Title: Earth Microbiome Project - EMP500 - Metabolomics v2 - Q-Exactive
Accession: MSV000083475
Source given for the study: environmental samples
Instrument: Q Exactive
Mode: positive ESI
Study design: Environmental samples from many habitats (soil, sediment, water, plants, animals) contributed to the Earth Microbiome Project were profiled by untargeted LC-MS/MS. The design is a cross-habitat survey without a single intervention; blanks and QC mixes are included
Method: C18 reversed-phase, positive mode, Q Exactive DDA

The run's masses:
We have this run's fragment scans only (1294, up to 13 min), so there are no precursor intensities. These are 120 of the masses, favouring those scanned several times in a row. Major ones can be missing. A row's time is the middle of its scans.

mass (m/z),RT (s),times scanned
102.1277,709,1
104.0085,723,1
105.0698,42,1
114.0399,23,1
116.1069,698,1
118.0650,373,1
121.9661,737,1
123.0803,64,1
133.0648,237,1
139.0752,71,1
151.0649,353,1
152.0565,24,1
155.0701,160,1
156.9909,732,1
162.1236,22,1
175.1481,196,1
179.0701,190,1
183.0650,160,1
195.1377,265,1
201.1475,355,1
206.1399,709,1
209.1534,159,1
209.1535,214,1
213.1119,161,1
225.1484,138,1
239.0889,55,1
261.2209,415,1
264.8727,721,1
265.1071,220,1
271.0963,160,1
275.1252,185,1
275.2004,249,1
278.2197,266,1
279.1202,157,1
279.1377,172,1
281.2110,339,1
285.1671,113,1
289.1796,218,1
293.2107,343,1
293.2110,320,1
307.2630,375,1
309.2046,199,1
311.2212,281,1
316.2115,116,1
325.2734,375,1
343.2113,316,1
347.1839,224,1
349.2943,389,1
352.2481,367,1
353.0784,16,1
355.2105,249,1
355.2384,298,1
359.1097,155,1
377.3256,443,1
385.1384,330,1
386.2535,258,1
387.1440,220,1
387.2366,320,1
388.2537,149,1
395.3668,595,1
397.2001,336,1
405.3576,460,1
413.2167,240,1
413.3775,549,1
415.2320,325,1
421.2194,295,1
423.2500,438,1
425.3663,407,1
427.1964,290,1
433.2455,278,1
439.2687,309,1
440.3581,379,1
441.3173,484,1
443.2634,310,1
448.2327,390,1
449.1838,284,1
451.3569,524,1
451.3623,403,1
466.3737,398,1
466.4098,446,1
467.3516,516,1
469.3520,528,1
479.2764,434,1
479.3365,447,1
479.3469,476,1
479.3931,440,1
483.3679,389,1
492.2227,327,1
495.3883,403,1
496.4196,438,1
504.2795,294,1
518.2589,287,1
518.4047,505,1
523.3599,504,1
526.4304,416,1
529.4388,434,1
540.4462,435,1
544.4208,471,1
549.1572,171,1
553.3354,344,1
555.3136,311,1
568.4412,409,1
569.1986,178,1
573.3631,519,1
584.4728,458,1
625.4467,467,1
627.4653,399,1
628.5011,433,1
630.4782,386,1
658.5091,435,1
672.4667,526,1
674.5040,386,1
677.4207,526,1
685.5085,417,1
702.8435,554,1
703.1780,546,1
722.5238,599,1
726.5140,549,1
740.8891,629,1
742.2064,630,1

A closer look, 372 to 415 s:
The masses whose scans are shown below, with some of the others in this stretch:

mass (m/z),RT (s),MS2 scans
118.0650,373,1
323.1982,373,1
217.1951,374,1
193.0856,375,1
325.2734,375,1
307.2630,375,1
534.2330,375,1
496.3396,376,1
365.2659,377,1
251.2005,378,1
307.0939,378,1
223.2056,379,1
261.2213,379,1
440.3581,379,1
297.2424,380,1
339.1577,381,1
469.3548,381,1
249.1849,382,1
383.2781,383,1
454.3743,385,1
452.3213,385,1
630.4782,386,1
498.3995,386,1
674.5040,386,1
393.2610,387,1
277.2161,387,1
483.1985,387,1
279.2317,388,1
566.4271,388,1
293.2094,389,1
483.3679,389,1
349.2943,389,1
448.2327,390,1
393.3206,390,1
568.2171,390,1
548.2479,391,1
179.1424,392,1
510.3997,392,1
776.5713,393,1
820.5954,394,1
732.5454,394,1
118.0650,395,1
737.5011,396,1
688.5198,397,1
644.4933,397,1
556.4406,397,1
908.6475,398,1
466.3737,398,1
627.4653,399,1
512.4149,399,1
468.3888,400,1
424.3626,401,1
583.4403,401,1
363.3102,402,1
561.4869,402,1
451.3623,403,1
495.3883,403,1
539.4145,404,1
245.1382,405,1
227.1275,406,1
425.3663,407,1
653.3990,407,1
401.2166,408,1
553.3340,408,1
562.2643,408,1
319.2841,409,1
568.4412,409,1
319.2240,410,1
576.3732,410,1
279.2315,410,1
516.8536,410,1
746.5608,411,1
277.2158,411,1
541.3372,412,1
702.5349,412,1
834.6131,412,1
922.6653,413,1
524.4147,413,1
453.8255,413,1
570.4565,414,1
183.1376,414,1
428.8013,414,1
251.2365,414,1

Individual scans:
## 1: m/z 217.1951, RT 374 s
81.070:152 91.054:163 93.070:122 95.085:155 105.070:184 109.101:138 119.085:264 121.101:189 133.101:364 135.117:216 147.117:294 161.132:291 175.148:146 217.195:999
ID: The ion is C16H25+. (p = 1.00).
Fragment ions: 81.070 C6H9+ (loss of C10H16); 91.054 C7H7+ (loss of C9H18); 93.070 C7H9+ (loss of C9H16); 95.085 C7H11+ (loss of C9H14); 105.070 C8H9+ (loss of C8H16); 109.101 C8H13+ (loss of C8H12); 119.085 C9H11+ (loss of C7H14); 121.101 C9H13+ (loss of C7H12); 133.101 C10H13+ (loss of C6H12); 135.117 C10H15+ (loss of C6H10); 147.117 C11H15+ (loss of C5H10); 161.132 C12H17+ (loss of C4H8); 175.148 C13H19+ (loss of C3H6); 217.195 C16H25+ precursor

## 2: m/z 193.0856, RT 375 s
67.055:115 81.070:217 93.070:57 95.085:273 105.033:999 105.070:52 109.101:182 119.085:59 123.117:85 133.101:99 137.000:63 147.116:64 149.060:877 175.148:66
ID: The ion is C11H13O3+. (p = 0.99).
Fragment ions: 67.055 C5H7+ (loss of C6H6O3); 81.070 C6H9+ (loss of C5H4O3); 93.070 C7H9+ (loss of C4H4O3); 95.085 C7H11+ (loss of C4H2O3); 105.033 C7H5O+ (loss of C4H8O2); 105.070 C8H9+ (loss of C3H4O3); 109.101 C8H13+ (loss of C3O3); 119.085 C9H11+ (loss of C2H2O3); 149.060 C9H9O2+ (loss of C2H4O)

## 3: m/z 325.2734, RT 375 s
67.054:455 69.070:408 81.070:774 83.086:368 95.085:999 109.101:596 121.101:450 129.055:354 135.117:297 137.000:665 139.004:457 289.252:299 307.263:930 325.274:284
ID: The ion is C20H37O3+. (p = 1.00).
Fragment ions: 67.054 C5H7+; 69.070 C5H9+; 81.070 C6H9+; 83.086 C6H11+; 95.085 C7H11+; 109.101 C8H13+; 121.101 C9H13+; 129.055 C6H9O3+ (loss of C14H28); 135.117 C10H15+ (loss of C10H22O3); 289.252 C20H33O+ (loss of 2 H2O); 307.263 C20H35O2+ (loss of H2O); 325.274 C20H37O3+ precursor

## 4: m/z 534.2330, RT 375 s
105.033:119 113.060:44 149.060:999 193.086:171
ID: C27H36NO10+; most likely C27H32O10 as [M+NH4]+. No structure assigned. (p = 0.97).
Fragment ions: 105.033 C7H5O+; 113.060 C6H9O2+; 149.060 C9H9O2+; 193.086 C11H13O3+
Chance of each structure for C27H32O10 [M+NH4]+: O=C(CCCC(=O)OCCOCCOC(=O)c1ccccc1)OCCOCCOC(=O)c1ccccc1 (in silico) (20%); other (80%)

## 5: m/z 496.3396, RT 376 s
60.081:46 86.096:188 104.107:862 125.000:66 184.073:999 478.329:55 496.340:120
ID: Lipid: LPC 16:0 (C24H50NO7P, [M+H]+).
Fragment ions: 60.081 C3H10N+; 86.096 C5H12N+; 104.107 C5H14NO+; 125.000 C2H6O4P+; 184.073 C5H15NO4P+; 478.329 C24H49NO6P+ (loss of H2O); 496.340 C24H51NO7P+ precursor

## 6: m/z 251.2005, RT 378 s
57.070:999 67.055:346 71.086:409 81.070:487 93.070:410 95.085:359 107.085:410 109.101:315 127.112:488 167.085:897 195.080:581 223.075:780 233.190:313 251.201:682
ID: The ion is C16H27O2+. (p = 0.99).
Fragment ions: 57.070 C4H9+ (loss of C12H18O2); 67.055 C5H7+ (loss of C11H20O2); 71.086 C5H11+ (loss of C11H16O2); 81.070 C6H9+ (loss of C10H18O2); 93.070 C7H9+ (loss of C9H18O2); 95.085 C7H11+ (loss of C9H16O2); 107.085 C8H11+ (loss of C8H16O2); 109.101 C8H13+ (loss of C8H14O2); 127.112 C8H15O+ (loss of C8H12O); 233.190 C16H25O+ (loss of H2O); 251.201 C16H27O2+ precursor

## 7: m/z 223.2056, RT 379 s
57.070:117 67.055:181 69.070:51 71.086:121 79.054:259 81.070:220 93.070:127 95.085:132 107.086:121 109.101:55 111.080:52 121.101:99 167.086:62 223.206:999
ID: C15H27O+; most likely C15H26O as [M+H]+. No structure assigned. (p = 0.73).
Fragment ions: 57.070 C4H9+ (loss of C11H18O); 67.055 C5H7+ (loss of C10H20O); 69.070 C5H9+ (loss of C10H18O); 71.086 C5H11+ (loss of C10H16O); 79.054 C6H7+ (loss of C9H20O); 81.070 C6H9+ (loss of C9H18O); 93.070 C7H9+ (loss of C8H18O); 95.085 C7H11+ (loss of C8H16O); 107.086 C8H11+ (loss of C7H16O); 109.101 C8H13+ (loss of C7H14O); 111.080 C7H11O+ (loss of C8H16); 121.101 C9H13+ (loss of C6H14O); 223.206 C15H27O+ precursor
Chance of each structure for C15H26O [M+H]+: nerolidol, C=CC(C)(O)CCC=C(C)CCC=C(C)C (11%); Bisabolol, CC(C)=CCCC(C)(O)C1CC=C(C)CC1 (9%); other (80%)

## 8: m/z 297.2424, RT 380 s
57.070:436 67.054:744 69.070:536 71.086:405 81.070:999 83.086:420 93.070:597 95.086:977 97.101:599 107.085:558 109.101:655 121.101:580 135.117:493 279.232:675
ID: A weak lead: FA 18:1;O2, C18H34O4, [M+H-H2O]+. (p = 0.53).
Fragment ions: 57.070 C4H9+; 67.054 C5H7+; 69.070 C5H9+; 71.086 C5H11+; 81.070 C6H9+; 83.086 C6H11+; 93.070 C7H9+; 95.086 C7H11+; 97.101 C7H13+; 107.085 C8H11+ (loss of C10H22O3); 109.101 C8H13+ (loss of C10H20O3); 121.101 C9H13+ (loss of C9H20O3); 135.117 C10H15+ (loss of C8H18O3); 279.232 C18H31O2+ (loss of H2O)

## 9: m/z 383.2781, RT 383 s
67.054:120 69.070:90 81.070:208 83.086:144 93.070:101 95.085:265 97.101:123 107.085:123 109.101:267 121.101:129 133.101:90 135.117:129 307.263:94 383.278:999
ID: C22H39O5+; most likely C22H38O5 as [M+H]+. No structure assigned. A better scan would help confirm this. (p = 0.73).
Fragment ions: 67.054 C5H7+; 69.070 C5H9+; 81.070 C6H9+; 83.086 C6H11+; 93.070 C7H9+; 95.085 C7H11+; 97.101 C7H13+; 107.085 C8H11+; 109.101 C8H13+; 121.101 C9H13+; 133.101 C10H13+; 135.117 C10H15+; 307.263 C20H35O2+ (loss of C2H4O3); 383.278 C22H39O5+ precursor

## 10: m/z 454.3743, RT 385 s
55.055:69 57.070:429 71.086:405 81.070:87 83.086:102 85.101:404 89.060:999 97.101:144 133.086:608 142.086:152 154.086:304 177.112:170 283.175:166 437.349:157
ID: The ion is C23H52NO7+. (p = 1.00). Likely class: Organooxygen compounds.
Fragment ions: 55.055 C4H7+; 57.070 C4H9+; 71.086 C5H11+; 81.070 C6H9+; 83.086 C6H11+; 85.101 C6H13+; 89.060 C4H9O2+; 97.101 C7H13+; 133.086 C6H13O3+; 154.086 C8H12NO2+; 177.112 C8H17O4+; 283.175 C12H27O7+ (loss of C11H25N)

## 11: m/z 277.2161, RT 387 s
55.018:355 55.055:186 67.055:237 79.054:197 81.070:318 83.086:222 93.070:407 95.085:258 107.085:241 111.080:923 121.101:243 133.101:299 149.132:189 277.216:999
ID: The ion is C18H29O2+. (p = 1.00).
Fragment ions: 55.018 C3H3O+; 55.055 C4H7+; 67.055 C5H7+; 79.054 C6H7+ (loss of C12H22O2); 81.070 C6H9+ (loss of C12H20O2); 83.086 C6H11+ (loss of C12H18O2); 93.070 C7H9+ (loss of C11H20O2); 95.085 C7H11+ (loss of C11H18O2); 107.085 C8H11+ (loss of C10H18O2); 111.080 C7H11O+ (loss of C11H18O); 121.101 C9H13+ (loss of C9H16O2); 133.101 C10H13+ (loss of C8H16O2); 149.132 C11H17+ (loss of C7H12O2); 277.216 C18H29O2+ precursor

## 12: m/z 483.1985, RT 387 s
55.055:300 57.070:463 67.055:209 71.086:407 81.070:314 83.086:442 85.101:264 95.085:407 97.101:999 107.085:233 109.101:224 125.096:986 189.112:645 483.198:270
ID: Fragments with one fitting formula: 125.096 C8H13O+, 109.101 C8H13+, 107.085 C8H11+, 97.101 C7H13+, 95.085 C7H11+, 85.101 C6H13+, 83.086 C6H11+, 81.070 C6H9+, 71.086 C5H11+, 67.055 C5H7+, 57.070 C4H9+. Tentative formulas, best first: C20H36O11P+, score 0.38; C25H32NaO8+, score 0.11.

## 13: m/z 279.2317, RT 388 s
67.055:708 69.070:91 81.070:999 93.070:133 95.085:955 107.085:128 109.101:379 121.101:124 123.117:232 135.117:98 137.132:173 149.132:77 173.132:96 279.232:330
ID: The ion is C18H31O2+. (p = 1.00). Likely class: Fatty Acyls.
Fragment ions: 67.055 C5H7+; 69.070 C5H9+; 81.070 C6H9+ (loss of C12H22O2); 93.070 C7H9+ (loss of C11H22O2); 95.085 C7H11+ (loss of C11H20O2); 107.085 C8H11+ (loss of C10H20O2); 109.101 C8H13+ (loss of C10H18O2); 121.101 C9H13+ (loss of C9H18O2); 123.117 C9H15+ (loss of C9H16O2); 135.117 C10H15+ (loss of C8H16O2); 137.132 C10H17+ (loss of C8H14O2); 149.132 C11H17+ (loss of C7H14O2); 279.232 C18H31O2+ precursor

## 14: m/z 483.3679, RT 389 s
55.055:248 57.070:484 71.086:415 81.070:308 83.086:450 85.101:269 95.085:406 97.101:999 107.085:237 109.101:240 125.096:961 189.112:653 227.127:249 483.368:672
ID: Ion C28H51O6+; neutral C28H50O6, RDBE 4; structure open.
Fragment ions: 55.055 C4H7+; 57.070 C4H9+; 71.086 C5H11+; 81.070 C6H9+; 83.086 C6H11+; 85.101 C6H13+; 95.085 C7H11+; 97.101 C7H13+; 107.085 C8H11+; 109.101 C8H13+; 125.096 C8H13O+; 189.112 C9H17O4+; 227.127 C12H19O4+; 483.368 C28H51O6+ precursor

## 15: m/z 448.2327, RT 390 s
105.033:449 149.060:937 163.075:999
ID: Best ion formula, uncertain: C24H34NO7+. (p = 0.80).
Fragment ions: 105.033 C7H5O+; 149.060 C9H9O2+; 163.075 C10H11O2+

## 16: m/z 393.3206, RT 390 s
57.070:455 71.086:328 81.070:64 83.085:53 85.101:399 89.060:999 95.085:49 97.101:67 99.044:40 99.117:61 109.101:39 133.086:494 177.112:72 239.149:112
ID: [M+H]+ of C21H44O6; a weak lead is 2-[2-[2-[2-(2-undecoxyethoxy)ethoxy]ethoxy]ethoxy]ethanol, CCCCCCCCCCCOCCOCCOCCOCCOCCO or something close to it. (p = 0.69).
Fragment ions: 57.070 C4H9+; 71.086 C5H11+; 81.070 C6H9+; 83.085 C6H11+; 85.101 C6H13+; 95.085 C7H11+; 97.101 C7H13+; 99.117 C7H15+; 239.149 C10H23O6+ (loss of C11H22)

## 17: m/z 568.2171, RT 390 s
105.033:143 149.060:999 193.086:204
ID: C30H34NO10+; most likely C30H30O10 as [M+NH4]+. No structure assigned. (p = 0.99).
Fragment ions: 105.033 C7H5O+; 149.060 C9H9O2+; 193.086 C11H13O3+
Chance of each structure for C30H30O10 [M+NH4]+: O=C(OCCOCCOC(=O)c1ccccc1C(=O)OCCOCCOC(=O)c1ccccc1)c1ccccc1 (in silico) (19%); other (81%)

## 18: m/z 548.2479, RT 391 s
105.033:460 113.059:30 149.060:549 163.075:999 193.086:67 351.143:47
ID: C28H38NO10+; most likely C28H34O10 as [M+NH4]+. No structure assigned. (p = 0.97). Likely class: Benzene and substituted derivatives.
Fragment ions: 105.033 C7H5O+; 149.060 C9H9O2+; 163.075 C10H11O2+; 193.086 C11H13O3+; 351.143 C18H23O7+ (loss of C10H15NO3)

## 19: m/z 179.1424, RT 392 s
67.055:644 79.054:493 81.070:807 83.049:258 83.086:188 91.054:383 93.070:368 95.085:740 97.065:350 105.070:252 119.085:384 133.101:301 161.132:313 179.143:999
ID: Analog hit: FA 18:2 | [M+H-H2O]+ | delta -84.0939 | -C6H12. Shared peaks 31, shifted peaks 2. That gives C12H19O+.
Fragment ions: 67.055 C5H7+ (loss of C7H12O); 79.054 C6H7+ (loss of C6H12O); 81.070 C6H9+ (loss of C6H10O); 83.049 C5H7O+ (loss of C7H12); 83.086 C6H11+ (loss of C6H8O); 91.054 C7H7+ (loss of C5H12O); 93.070 C7H9+ (loss of C5H10O); 95.085 C7H11+ (loss of C5H8O); 97.065 C6H9O+ (loss of C6H10); 105.070 C8H9+ (loss of C4H10O); 119.085 C9H11+ (loss of C3H8O); 133.101 C10H13+ (loss of C2H6O); 161.132 C12H17+ (loss of H2O); 179.143 C12H19O+ precursor

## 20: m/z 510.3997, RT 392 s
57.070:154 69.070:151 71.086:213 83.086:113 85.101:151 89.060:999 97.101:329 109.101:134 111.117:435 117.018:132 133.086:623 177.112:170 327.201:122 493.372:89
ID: C26H56NO8+; most likely C26H52O8 as [M+NH4]+. No structure assigned. (p = 0.97). Likely class: Organooxygen compounds.
Fragment ions: 57.070 C4H9+; 69.070 C5H9+; 71.086 C5H11+; 83.086 C6H11+; 85.101 C6H13+; 89.060 C4H9O2+; 97.101 C7H13+; 109.101 C8H13+; 111.117 C8H15+; 117.018 C4H5O4+; 133.086 C6H13O3+; 177.112 C8H17O4+; 327.201 C14H31O8+ (loss of C12H25N); 493.372 C26H53O8+ (loss of NH3)
Chance of each structure for C26H52O8 [M+NH4]+: CCCCCCCCC=CCCOCCOCCOCCOCCOCCOCCOCCO (in silico) (12%); 2-decyl-1,4,7,10,13,16,19,22-octaoxacyclotetracosane, CCCCCCCCCCC1COCCOCCOCCOCCOCCOCCOCCO1 (5%); other (83%)

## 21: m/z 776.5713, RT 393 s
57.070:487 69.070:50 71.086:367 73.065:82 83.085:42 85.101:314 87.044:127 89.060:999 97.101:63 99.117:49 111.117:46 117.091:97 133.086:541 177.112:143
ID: C38H82NO14+; most likely C38H78O14 as [M+NH4]+. No structure assigned. (p = 0.93). Likely class: Organooxygen compounds.
Fragment ions: 57.070 C4H9+; 69.070 C5H9+; 71.086 C5H11+; 73.065 C4H9O+; 83.085 C6H11+; 85.101 C6H13+; 87.044 C4H7O2+; 89.060 C4H9O2+; 97.101 C7H13+; 99.117 C7H15+; 111.117 C8H15+; 117.091 C6H13O2+; 133.086 C6H13O3+; 177.112 C8H17O4+
Chance of each structure for C38H78O14 [M+NH4]+: CCCCCCCCCCCCOCCOCCOCCOCCOCCOCCOCCOCCOCCOCCOCCOCCOCCO (47%); other (53%)

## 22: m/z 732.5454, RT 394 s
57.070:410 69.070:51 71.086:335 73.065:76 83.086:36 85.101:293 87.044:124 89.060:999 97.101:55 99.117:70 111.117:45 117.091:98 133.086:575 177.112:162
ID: C36H78NO13+; most likely C36H74O13 as [M+NH4]+. No structure assigned. (p = 0.91).
Fragment ions: 57.070 C4H9+; 69.070 C5H9+; 71.086 C5H11+; 73.065 C4H9O+; 85.101 C6H13+; 87.044 C4H7O2+; 89.060 C4H9O2+; 97.101 C7H13+; 99.117 C7H15+; 111.117 C8H15+; 117.091 C6H13O2+; 133.086 C6H13O3+; 177.112 C8H17O4+
Chance of each structure for C36H74O13 [M+NH4]+: CCCCCCCCCCCCOCCOCCOCCOCCOCCOCCOCCOCCOCCOCCOCCOCCO (46%); other (54%)

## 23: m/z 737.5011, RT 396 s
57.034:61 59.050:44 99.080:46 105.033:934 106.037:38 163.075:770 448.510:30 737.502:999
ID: Appears at about the same time as scan 22, and together they fit one molecule, C36H74O13, as [M+NH4]+ there and [M+Na]+ here. So this ion is probably C36H74NaO13+.
Fragment ions: 57.034 C3H5O+; 59.050 C3H7O+; 99.080 C6H11O+; 105.033 C7H5O+; 163.075 C10H11O2+; 737.502 C36H74NaO13+ precursor

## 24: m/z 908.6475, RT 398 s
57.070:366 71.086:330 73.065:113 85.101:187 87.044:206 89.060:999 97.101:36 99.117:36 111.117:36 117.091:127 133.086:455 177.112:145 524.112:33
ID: [M+NH4]+ of C44H90O17; a weak lead is CCCCCCCCCCCCOCCOCCOCCOCCOCCOCCOCCOCCOCCOCCOCCOCCOCCOCCOCCOCCO or something close to it. (p = 0.51).
Fragment ions: 57.070 C4H9+; 71.086 C5H11+; 73.065 C4H9O+; 85.101 C6H13+; 87.044 C4H7O2+; 89.060 C4H9O2+; 117.091 C6H13O2+; 133.086 C6H13O3+; 177.112 C8H17O4+
Chance of each structure for C44H90O17 [M+NH4]+: CCCCCCCCCCCCOCCOCCOCCOCCOCCOCCOCCOCCOCCOCCOCCOCCOCCOCCOCCOCCO (25%); other (75%)

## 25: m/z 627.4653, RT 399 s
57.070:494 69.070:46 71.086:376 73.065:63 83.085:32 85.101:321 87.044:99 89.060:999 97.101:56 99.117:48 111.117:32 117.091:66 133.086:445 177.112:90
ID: [M+H]+ of C32H66O11; a weak lead is CCCCCCCCCCCCOCCOCCOCCOCCOCCOCCOCCOCCOCCOCCO or something close to it. (p = 0.51).
Fragment ions: 57.070 C4H9+; 69.070 C5H9+; 71.086 C5H11+; 73.065 C4H9O+; 85.101 C6H13+; 87.044 C4H7O2+; 89.060 C4H9O2+; 97.101 C7H13+; 99.117 C7H15+; 117.091 C6H13O2+; 133.086 C6H13O3+; 177.112 C8H17O4+

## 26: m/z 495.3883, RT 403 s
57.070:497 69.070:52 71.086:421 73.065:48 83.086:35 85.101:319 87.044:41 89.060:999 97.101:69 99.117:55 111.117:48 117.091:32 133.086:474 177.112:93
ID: [M+H]+ of C26H54O8; a weak lead is Dodecylheptaglycol, CCCCCCCCCCCCOCCOCCOCCOCCOCCOCCOCCO or something close to it. (p = 0.51).
Fragment ions: 57.070 C4H9+; 69.070 C5H9+; 71.086 C5H11+; 73.065 C4H9O+; 85.101 C6H13+; 87.044 C4H7O2+; 89.060 C4H9O2+; 97.101 C7H13+; 99.117 C7H15+; 111.117 C8H15+; 133.086 C6H13O3+; 177.112 C8H17O4+

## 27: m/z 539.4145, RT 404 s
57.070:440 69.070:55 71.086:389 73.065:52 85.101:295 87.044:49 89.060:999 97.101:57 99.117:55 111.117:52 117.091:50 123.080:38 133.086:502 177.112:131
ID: [M+H]+ of C28H58O9; probably Octaethylene glycol monododecyl ether, CCCCCCCCCCCCOCCOCCOCCOCCOCCOCCOCCOCCO or a near isomer. (p = 0.71). Likely class: Organooxygen compounds.
Fragment ions: 57.070 C4H9+; 69.070 C5H9+; 71.086 C5H11+; 73.065 C4H9O+; 85.101 C6H13+; 87.044 C4H7O2+; 89.060 C4H9O2+; 97.101 C7H13+; 99.117 C7H15+; 111.117 C8H15+; 117.091 C6H13O2+; 133.086 C6H13O3+; 177.112 C8H17O4+

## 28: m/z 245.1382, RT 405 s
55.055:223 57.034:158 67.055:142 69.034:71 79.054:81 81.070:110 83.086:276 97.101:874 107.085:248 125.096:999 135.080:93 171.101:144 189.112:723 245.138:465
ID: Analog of Diethyl 2-methyl-3-oxosuccinate (CCOC(=O)C(=O)C(C)C(=O)OCC); mass difference +42.0470, +C3H6. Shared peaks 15, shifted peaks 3. Ion C12H21O5+, neutral C12H20O5. Treat the relationship as a lead only.
Fragment ions: 55.055 C4H7+ (loss of C8H14O5); 57.034 C3H5O+ (loss of C9H16O4); 67.055 C5H7+ (loss of C7H14O5); 69.034 C4H5O+ (loss of C8H16O4); 79.054 C6H7+ (loss of C6H14O5); 81.070 C6H9+ (loss of C6H12O5); 83.086 C6H11+ (loss of C6H10O5); 97.101 C7H13+ (loss of C5H8O5); 107.085 C8H11+ (loss of C4H10O5); 125.096 C8H13O+ (loss of C4H8O4); 135.080 C9H11O+; 171.101 C9H15O3+ (loss of C3H6O2); 189.112 C9H17O4+ (loss of C3H4O); 245.138 C12H21O5+ precursor

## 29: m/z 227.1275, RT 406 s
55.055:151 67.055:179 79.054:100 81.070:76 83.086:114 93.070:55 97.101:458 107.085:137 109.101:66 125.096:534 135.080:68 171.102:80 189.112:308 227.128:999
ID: The ion is C12H19O4+. May be an in-source fragment. (p = 1.00).
Fragment ions: 55.055 C4H7+ (loss of C8H12O4); 67.055 C5H7+ (loss of C7H12O4); 79.054 C6H7+ (loss of C6H12O4); 81.070 C6H9+ (loss of C6H10O4); 83.086 C6H11+ (loss of C6H8O4); 93.070 C7H9+ (loss of C5H10O4); 97.101 C7H13+ (loss of C5H6O4); 107.085 C8H11+ (loss of C4H8O4); 109.101 C8H13+ (loss of C4H6O4); 125.096 C8H13O+ (loss of C4H6O3); 135.080 C9H11O+ (loss of C3H8O3); 171.102 C9H15O3+ (loss of C3H4O); 189.112 C9H17O4+ (loss of C3H2); 227.128 C12H19O4+ precursor

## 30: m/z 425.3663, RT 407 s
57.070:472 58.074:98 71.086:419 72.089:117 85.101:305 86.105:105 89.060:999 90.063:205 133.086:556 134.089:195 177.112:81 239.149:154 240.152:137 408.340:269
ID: [M+NH4]+ of C22H46O6; probably Laureth-5, CCCCCCCCCCCCOCCOCCOCCOCCOCCO or a near isomer. The selected precursor is its M+1 isotope peak. (p = 0.73)

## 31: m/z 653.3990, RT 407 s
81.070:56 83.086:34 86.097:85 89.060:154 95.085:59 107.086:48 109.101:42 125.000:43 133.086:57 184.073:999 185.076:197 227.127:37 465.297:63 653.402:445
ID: Fragments with one fitting formula: 133.086 C6H13O3+, 95.085 C7H11+, 89.060 C4H9O2+, 86.097 C5H12N+, 81.070 C6H9+. Often a marker: 89.060 (polyethylene glycol unit); isomers are possible.

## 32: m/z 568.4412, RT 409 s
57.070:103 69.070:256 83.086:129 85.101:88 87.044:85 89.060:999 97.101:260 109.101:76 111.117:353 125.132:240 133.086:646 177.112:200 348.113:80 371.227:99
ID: Best ion formula, uncertain: C29H62NO9+. (p = 0.68).
Fragment ions: 57.070 C4H9+; 69.070 C5H9+; 83.086 C6H11+; 85.101 C6H13+; 87.044 C4H7O2+; 89.060 C4H9O2+; 97.101 C7H13+; 109.101 C8H13+; 111.117 C8H15+; 125.132 C9H17+; 133.086 C6H13O3+; 177.112 C8H17O4+; 371.227 C16H35O9+ (loss of C13H27N)

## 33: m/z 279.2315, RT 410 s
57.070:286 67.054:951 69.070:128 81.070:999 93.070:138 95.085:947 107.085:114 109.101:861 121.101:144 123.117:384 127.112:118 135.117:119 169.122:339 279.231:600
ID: The ion is C18H31O2+. (p = 1.00).
Fragment ions: 57.070 C4H9+; 67.054 C5H7+; 69.070 C5H9+; 81.070 C6H9+ (loss of C12H22O2); 93.070 C7H9+ (loss of C11H22O2); 95.085 C7H11+ (loss of C11H20O2); 107.085 C8H11+ (loss of C10H20O2); 109.101 C8H13+ (loss of C10H18O2); 121.101 C9H13+ (loss of C9H18O2); 123.117 C9H15+ (loss of C9H16O2); 127.112 C8H15O+ (loss of C10H16O); 135.117 C10H15+ (loss of C8H16O2); 169.122 C10H17O2+ (loss of C8H14); 279.231 C18H31O2+ precursor

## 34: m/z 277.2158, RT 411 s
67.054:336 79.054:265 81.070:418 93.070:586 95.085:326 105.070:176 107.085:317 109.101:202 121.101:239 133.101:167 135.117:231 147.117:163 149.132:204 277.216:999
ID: The ion is C18H29O2+. (p = 1.00).
Fragment ions: 67.054 C5H7+; 79.054 C6H7+ (loss of C12H22O2); 81.070 C6H9+ (loss of C12H20O2); 93.070 C7H9+ (loss of C11H20O2); 95.085 C7H11+ (loss of C11H18O2); 105.070 C8H9+ (loss of C10H20O2); 107.085 C8H11+ (loss of C10H18O2); 109.101 C8H13+ (loss of C10H16O2); 121.101 C9H13+ (loss of C9H16O2); 133.101 C10H13+ (loss of C8H16O2); 135.117 C10H15+ (loss of C8H14O2); 147.117 C11H15+ (loss of C7H14O2); 149.132 C11H17+ (loss of C7H12O2); 277.216 C18H29O2+ precursor

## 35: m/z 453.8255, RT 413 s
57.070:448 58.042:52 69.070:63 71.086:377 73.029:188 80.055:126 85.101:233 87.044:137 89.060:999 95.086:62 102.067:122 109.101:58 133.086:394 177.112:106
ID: Fragments with one fitting formula: 133.086 C6H13O3+, 109.101 C8H13+, 95.086 C7H11+, 89.060 C4H9O2+, 87.044 C4H7O2+, 85.101 C6H13+, 73.029 C3H5O2+, 71.086 C5H11+, 69.070 C5H9+, 57.070 C4H9+. Often a marker: 133.086 (polyethylene glycol unit), 89.060 (polyethylene glycol unit); isomers are possible.

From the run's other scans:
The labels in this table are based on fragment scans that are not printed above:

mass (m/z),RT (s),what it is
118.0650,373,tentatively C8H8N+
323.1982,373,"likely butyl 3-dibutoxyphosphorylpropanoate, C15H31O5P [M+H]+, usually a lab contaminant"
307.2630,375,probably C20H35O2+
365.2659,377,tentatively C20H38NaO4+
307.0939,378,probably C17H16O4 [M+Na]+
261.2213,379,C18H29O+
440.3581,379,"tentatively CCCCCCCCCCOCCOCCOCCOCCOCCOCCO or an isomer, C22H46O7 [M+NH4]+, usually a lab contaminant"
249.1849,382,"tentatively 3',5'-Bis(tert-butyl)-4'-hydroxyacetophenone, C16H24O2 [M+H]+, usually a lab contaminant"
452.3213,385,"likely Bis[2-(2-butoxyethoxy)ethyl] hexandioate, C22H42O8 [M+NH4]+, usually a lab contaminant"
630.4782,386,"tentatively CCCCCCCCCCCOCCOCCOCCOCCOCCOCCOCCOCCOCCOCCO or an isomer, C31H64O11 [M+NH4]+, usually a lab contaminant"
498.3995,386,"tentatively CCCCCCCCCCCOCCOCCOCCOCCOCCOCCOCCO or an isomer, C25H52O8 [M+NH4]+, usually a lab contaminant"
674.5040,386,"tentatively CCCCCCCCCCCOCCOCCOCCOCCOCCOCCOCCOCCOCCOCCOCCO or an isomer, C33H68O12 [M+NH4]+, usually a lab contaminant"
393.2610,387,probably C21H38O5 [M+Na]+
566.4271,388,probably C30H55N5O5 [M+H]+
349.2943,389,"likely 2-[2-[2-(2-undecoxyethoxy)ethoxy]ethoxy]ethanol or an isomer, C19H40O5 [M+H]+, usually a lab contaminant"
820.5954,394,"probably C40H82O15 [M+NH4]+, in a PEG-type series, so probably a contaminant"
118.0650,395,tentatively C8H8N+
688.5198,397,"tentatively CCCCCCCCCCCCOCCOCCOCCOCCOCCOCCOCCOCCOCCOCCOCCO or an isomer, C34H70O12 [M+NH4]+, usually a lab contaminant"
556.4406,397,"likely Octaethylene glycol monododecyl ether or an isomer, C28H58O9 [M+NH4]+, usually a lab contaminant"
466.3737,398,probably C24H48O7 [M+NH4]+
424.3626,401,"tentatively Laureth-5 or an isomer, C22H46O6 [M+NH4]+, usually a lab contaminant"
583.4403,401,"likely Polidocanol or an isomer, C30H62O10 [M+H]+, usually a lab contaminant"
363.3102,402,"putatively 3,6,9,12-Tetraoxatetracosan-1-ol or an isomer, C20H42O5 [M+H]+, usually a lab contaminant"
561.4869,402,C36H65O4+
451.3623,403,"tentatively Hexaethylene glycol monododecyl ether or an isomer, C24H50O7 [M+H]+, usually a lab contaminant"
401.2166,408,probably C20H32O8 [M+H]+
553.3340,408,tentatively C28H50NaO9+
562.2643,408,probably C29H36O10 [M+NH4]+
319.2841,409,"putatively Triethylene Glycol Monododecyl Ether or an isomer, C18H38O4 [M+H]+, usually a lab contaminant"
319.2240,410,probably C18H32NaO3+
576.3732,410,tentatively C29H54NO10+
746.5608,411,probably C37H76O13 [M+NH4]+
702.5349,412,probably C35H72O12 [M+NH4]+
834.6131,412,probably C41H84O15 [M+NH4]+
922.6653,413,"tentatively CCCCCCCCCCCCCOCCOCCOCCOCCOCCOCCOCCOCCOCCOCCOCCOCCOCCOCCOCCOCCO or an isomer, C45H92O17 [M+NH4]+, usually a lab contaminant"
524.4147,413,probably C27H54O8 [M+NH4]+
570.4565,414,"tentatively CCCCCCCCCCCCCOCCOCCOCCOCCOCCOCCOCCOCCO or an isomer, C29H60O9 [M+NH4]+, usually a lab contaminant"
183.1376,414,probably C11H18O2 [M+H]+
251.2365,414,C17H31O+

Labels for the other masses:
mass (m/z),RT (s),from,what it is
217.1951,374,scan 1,C16H25+
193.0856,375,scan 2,C11H13O3+
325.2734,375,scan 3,C20H37O3+
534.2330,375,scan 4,probably C27H32O10 [M+NH4]+
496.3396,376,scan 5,"LPC 16:0, C24H50NO7P [M+H]+"
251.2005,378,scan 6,C16H27O2+
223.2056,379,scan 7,probably C15H26O [M+H]+
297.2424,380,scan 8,"tentatively FA 18:1;O2, C18H34O4 [M+H-H2O]+"
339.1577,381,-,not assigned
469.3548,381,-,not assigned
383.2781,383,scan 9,probably C22H38O5 [M+H]+
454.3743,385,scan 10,"C23H52NO7+, in a PEG-type series, so probably a contaminant"
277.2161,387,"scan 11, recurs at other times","C18H29O2+ (perhaps background, or a peak's tail)"
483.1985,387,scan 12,not assigned
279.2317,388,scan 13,C18H31O2+
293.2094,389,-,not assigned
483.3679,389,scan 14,C28H51O6+
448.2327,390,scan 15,tentatively C24H34NO7+
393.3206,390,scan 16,"tentatively 2-[2-[2-[2-(2-undecoxyethoxy)ethoxy]ethoxy]ethoxy]ethanol or an isomer, C21H44O6 [M+H]+, usually a lab contaminant"
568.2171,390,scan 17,probably C30H30O10 [M+NH4]+
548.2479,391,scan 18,probably C28H34O10 [M+NH4]+
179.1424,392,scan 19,C12H19O+
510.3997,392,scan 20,probably C26H52O8 [M+NH4]+
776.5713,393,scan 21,"probably C38H78O14 [M+NH4]+, in a PEG-type series, so probably a contaminant"
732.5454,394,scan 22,"probably C36H74O13 [M+NH4]+, in a PEG-type series, so probably a contaminant"
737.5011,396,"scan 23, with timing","probably [M+Na]+ of the molecule that gives 732.5454 (C36H74O13), in a PEG-type series, so probably a contaminant"
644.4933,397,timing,"probably [M+NH4]+ of the molecule that gives 627.4653 (tentatively CCCCCCCCCCCCOCCOCCOCCOCCOCCOCCOCCOCCOCCOCCO or an isomer), usually a lab contaminant"
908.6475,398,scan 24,"tentatively CCCCCCCCCCCCOCCOCCOCCOCCOCCOCCOCCOCCOCCOCCOCCOCCOCCOCCOCCOCCO or an isomer, C44H90O17 [M+NH4]+, usually a lab contaminant"
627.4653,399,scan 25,"tentatively CCCCCCCCCCCCOCCOCCOCCOCCOCCOCCOCCOCCOCCOCCO or an isomer, C32H66O11 [M+H]+, usually a lab contaminant"
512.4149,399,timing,"probably [M+NH4]+ of the molecule that gives 495.3883 (tentatively Dodecylheptaglycol or an isomer), usually a lab contaminant"
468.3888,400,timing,"probably [M+NH4]+ of the molecule that gives 451.3623 (tentatively Hexaethylene glycol monododecyl ether or an isomer), usually a lab contaminant"
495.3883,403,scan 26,"tentatively Dodecylheptaglycol or an isomer, C26H54O8 [M+H]+, usually a lab contaminant"
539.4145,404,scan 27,"likely Octaethylene glycol monododecyl ether or an isomer, C28H58O9 [M+H]+, usually a lab contaminant"
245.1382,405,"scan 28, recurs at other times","C12H21O5+ (perhaps background, or a peak's tail)"
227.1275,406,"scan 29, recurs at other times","C12H19O4+ (perhaps background, or a peak's tail)"
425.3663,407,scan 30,perhaps an isotope peak of C22H50NO6+
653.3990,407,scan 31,not assigned
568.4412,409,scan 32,tentatively C29H62NO9+
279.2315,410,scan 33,C18H31O2+
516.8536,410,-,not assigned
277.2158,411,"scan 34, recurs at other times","C18H29O2+ (perhaps background, or a peak's tail)"
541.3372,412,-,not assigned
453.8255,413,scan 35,not assigned
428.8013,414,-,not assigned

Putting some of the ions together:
- At 394 s, 2 masses probably come from one molecule, C36H74O13, in a PEG-type series, so probably a contaminant: 732.5454 [M+NH4]+ and 737.5011 [M+Na]+.
- At 399 s, 2 masses probably come from one molecule, tentatively CCCCCCCCCCCCOCCOCCOCCOCCOCCOCCOCCOCCOCCOCCO or an isomer (C32H66O11), usually a lab contaminant: 627.4653 [M+H]+ and 644.4933 [M+NH4]+.
- At 403 s, 2 masses probably come from one molecule, tentatively Hexaethylene glycol monododecyl ether or an isomer (C24H50O7), usually a lab contaminant: 451.3623 [M+H]+ and 468.3888 [M+NH4]+.
- At 403 s, 2 masses probably come from one molecule, tentatively Dodecylheptaglycol or an isomer (C26H54O8), usually a lab contaminant: 495.3883 [M+H]+ and 512.4149 [M+NH4]+.